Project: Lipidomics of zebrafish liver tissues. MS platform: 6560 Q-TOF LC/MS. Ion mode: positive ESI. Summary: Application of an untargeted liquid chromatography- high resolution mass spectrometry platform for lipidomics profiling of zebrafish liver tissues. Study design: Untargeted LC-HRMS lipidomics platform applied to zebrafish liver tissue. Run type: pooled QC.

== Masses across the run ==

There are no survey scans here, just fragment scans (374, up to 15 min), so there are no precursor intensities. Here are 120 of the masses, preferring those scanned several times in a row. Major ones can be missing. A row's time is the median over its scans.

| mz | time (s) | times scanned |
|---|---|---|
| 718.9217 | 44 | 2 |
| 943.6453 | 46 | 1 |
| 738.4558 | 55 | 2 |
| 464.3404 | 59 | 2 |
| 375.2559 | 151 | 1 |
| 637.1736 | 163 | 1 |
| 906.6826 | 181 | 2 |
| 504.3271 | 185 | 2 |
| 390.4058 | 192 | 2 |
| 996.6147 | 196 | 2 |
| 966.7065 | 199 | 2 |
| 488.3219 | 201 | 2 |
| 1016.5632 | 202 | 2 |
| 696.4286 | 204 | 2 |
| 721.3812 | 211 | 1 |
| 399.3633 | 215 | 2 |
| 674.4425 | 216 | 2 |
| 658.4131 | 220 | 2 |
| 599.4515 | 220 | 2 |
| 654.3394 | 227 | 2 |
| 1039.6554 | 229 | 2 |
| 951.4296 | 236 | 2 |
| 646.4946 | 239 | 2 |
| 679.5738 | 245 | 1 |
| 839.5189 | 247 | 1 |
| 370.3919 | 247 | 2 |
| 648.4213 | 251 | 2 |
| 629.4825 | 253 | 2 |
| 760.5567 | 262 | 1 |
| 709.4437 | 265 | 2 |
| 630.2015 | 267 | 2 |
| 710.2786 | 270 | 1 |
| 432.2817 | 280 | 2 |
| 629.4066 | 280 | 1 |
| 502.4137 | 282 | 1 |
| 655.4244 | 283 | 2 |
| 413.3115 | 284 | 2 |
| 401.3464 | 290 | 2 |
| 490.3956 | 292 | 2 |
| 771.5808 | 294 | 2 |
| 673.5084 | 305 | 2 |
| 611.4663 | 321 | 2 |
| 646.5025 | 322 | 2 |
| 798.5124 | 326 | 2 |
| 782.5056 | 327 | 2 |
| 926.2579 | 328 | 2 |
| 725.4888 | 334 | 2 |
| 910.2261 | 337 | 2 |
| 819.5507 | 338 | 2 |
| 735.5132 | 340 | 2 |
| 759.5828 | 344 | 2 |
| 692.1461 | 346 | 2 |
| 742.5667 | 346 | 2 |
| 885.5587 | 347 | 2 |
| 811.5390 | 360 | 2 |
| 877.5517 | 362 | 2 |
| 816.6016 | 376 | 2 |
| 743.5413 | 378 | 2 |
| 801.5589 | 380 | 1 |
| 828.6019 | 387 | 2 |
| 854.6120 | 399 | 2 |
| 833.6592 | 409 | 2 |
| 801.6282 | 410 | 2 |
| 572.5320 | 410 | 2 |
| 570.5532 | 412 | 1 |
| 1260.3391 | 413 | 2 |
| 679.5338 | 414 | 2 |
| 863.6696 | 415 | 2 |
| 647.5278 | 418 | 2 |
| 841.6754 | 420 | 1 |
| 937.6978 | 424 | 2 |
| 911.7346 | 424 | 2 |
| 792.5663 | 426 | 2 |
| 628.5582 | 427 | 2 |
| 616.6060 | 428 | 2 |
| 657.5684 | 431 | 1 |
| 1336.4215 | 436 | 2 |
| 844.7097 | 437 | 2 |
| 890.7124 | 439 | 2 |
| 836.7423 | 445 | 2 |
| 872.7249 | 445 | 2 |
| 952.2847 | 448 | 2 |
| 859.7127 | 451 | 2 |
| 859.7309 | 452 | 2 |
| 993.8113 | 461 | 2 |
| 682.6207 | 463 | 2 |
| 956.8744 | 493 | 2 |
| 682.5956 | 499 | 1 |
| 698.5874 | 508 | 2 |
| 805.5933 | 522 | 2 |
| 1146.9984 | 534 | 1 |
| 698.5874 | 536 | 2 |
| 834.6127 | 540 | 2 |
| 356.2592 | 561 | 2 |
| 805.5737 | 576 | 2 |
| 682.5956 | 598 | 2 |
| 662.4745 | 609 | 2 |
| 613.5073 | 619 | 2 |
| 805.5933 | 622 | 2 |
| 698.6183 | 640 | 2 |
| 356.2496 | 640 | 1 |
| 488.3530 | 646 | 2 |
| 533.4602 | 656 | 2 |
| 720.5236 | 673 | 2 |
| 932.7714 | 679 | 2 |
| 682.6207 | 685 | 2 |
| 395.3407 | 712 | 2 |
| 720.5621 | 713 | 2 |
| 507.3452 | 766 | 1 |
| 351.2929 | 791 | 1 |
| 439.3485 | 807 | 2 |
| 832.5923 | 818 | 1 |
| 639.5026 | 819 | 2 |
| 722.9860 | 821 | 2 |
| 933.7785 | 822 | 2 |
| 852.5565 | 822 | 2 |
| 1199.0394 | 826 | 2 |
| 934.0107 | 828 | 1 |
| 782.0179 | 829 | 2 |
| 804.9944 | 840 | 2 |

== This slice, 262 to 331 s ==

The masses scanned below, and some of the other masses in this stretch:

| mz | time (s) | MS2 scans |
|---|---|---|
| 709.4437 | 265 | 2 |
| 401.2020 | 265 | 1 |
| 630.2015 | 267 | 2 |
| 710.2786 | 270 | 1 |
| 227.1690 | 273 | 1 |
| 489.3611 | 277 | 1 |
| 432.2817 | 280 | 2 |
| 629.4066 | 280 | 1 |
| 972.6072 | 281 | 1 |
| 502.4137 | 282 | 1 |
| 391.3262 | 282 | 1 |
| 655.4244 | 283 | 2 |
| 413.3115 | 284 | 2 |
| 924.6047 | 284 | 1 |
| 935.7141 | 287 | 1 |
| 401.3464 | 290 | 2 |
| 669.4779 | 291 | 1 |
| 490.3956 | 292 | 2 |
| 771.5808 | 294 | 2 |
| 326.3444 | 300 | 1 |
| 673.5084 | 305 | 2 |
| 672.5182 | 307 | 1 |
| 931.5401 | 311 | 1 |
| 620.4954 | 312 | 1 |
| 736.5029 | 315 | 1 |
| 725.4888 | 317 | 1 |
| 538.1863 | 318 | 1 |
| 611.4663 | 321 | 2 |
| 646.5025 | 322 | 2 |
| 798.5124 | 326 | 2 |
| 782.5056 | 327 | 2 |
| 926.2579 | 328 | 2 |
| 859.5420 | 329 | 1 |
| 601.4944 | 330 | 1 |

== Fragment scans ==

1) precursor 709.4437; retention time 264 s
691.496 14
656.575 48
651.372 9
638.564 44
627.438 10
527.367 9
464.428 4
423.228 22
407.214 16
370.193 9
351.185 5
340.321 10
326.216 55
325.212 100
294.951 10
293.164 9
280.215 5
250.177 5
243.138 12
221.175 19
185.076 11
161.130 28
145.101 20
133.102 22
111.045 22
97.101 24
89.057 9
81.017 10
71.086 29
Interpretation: By mass alone: 145.101 C11H13+, 133.102 C10H13+, 111.045 C6H7O2+, 97.101 C7H13+, 71.086 C5H11+.

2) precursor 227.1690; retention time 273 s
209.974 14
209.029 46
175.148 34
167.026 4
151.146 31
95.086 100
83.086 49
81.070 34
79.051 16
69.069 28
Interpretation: Unassigned.

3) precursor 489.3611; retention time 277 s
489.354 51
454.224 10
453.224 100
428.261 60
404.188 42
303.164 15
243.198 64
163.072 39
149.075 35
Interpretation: C30H49O5+; most likely C30H48O5 as [M+H]+. No structure assigned.

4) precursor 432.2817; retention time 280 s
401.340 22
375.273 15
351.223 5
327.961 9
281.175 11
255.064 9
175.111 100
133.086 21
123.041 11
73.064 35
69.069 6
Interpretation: Candidate ion formulas, none certain: C22H42NO5S+, score 0.26. By mass alone: 133.086 C6H13O3+, 69.069 C5H9+.

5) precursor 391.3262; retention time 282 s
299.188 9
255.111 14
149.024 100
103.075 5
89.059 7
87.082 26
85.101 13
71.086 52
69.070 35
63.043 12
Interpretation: By mass alone: 89.059 C4H9O2+, 85.101 C6H13+, 71.086 C5H11+, 69.070 C5H9+, 63.043 C2H7O2+.

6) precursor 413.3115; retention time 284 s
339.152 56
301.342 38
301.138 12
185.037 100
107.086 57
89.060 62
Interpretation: By mass alone: 107.086 C8H11+, 89.060 C4H9O2+.

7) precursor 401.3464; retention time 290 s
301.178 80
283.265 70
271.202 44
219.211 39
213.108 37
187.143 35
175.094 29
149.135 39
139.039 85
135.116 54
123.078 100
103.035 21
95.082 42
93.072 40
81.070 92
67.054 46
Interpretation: Tentative composition C27H45O2+.

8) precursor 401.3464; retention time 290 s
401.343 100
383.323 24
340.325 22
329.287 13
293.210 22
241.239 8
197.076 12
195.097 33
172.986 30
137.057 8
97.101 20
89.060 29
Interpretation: Tentative composition C27H45O2+. This scan alone may not settle the call.

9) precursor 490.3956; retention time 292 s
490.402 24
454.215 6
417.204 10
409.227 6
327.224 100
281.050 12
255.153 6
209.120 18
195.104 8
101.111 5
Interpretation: Tentative composition C30H52NO4+. This scan alone may not settle the call. Some main peaks are unassigned, so the spectrum may be mixed.

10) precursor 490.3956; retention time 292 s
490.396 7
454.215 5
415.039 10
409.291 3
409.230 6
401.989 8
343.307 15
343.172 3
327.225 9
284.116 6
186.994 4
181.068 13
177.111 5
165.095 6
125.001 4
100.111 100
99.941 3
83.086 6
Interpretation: C30H52NO4+; most likely C30H51NO4 as [M+H]+. No structure assigned. Confidence 0.72. Likely class: Steroids and steroid derivatives. This scan alone may not settle the call.
Fragment ions: 83.086 C6H11+; 100.111 C6H14N+

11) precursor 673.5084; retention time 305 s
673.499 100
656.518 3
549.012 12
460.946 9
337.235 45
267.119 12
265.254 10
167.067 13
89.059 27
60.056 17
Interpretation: Candidate ion formulas, none certain: C39H70NaO7+, score 0.09. By mass alone: 89.059 C4H9O2+.

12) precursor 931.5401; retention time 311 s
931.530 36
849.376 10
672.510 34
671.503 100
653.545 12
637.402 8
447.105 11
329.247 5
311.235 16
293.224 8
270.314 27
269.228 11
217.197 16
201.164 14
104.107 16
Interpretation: Likely the lipid PI 42:10 (C51H79O13P, [M+H]+). Confidence 0.79.
Fragment ions: 201.164 C15H21+; 293.224 C15H34O3P+; 329.247 C22H33O2+; 931.530 C51H80O13P+ (precursor)

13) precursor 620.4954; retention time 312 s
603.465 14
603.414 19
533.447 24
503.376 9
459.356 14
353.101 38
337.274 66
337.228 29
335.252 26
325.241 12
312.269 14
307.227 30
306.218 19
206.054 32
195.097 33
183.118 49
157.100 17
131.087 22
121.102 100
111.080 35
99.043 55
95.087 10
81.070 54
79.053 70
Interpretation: Tentative composition C37H66NO6+. Confidence 0.74.
Fragment ions: 79.053 C6H7+; 81.070 C6H9+; 111.080 C7H11O+; 121.102 C9H13+; 157.100 C12H13+; 306.218 C19H30O3+•; 307.227 C19H31O3+; 312.269 C22H34N+; 325.241 C22H31NO+•; 337.274 C21H37O3+; 533.447 C33H59NO4+•; 603.465 C37H63O6+ loss of NH3

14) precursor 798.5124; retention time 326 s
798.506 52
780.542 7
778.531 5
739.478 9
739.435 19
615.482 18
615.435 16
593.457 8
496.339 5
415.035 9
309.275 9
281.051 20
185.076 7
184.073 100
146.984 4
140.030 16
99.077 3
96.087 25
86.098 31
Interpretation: Likely the lipid PC 38:10 (C46H72NO8P, [M+H]+). Confidence 0.81.
Fragment ions: 184.073 C5H15NO4P+; 739.435 C43H64O8P+ loss of C3H9N; 798.506 C46H73NO8P+ (precursor)

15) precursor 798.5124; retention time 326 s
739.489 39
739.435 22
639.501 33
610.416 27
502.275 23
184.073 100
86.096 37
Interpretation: C46H73NO8P+; most likely C46H74NO9P as [M+H-H2O]+. No structure assigned. Confidence 0.74.
Fragment ions: 86.096 C5H12N+; 184.073 C5H15NO4P+; 610.416 C38H59O4P+•; 739.435 C43H64O8P+ loss of C3H9N; 739.489 C44H70NO6P+•

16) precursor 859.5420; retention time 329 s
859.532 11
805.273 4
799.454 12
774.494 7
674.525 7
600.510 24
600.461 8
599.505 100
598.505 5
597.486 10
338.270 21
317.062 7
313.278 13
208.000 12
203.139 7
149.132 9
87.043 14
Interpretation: Likely the lipid PI 36:4 (C45H79O13P, [M+H]+). Confidence 0.81.
Fragment ions: 87.043 C4H7O2+; 149.132 C11H17+; 317.062 C9H18O10P+; 599.505 C39H67O4+; 859.532 C45H80O13P+ (precursor)

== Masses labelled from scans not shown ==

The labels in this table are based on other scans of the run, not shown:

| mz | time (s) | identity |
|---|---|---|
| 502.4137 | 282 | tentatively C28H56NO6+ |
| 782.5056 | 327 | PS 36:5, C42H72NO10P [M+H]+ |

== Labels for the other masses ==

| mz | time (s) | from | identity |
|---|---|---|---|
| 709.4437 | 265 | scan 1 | unknown |
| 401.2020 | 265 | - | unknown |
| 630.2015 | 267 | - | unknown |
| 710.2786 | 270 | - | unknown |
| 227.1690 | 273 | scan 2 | unknown |
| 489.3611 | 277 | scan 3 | probably C30H48O5 [M+H]+ |
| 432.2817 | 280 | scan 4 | unknown |
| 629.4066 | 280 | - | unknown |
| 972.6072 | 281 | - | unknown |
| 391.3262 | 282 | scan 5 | unknown |
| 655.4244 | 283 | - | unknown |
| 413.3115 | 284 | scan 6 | unknown |
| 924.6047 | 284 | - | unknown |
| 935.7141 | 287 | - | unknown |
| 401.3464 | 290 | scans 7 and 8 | tentatively C27H45O2+ |
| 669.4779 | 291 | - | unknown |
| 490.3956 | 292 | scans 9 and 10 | probably C30H51NO4 [M+H]+ |
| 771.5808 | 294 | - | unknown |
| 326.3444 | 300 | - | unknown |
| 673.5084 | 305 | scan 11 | unknown |
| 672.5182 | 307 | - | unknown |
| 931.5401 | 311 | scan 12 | likely PI 42:10, C51H79O13P [M+H]+ |
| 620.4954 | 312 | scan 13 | tentatively C37H66NO6+ |
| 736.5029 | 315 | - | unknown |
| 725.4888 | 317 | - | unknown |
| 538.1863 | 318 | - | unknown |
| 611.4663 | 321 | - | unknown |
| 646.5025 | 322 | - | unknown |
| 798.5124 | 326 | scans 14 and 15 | likely PC 38:10, C46H72NO8P [M+H]+ |
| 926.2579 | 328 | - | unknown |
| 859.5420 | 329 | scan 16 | likely PI 36:4, C45H79O13P [M+H]+ |
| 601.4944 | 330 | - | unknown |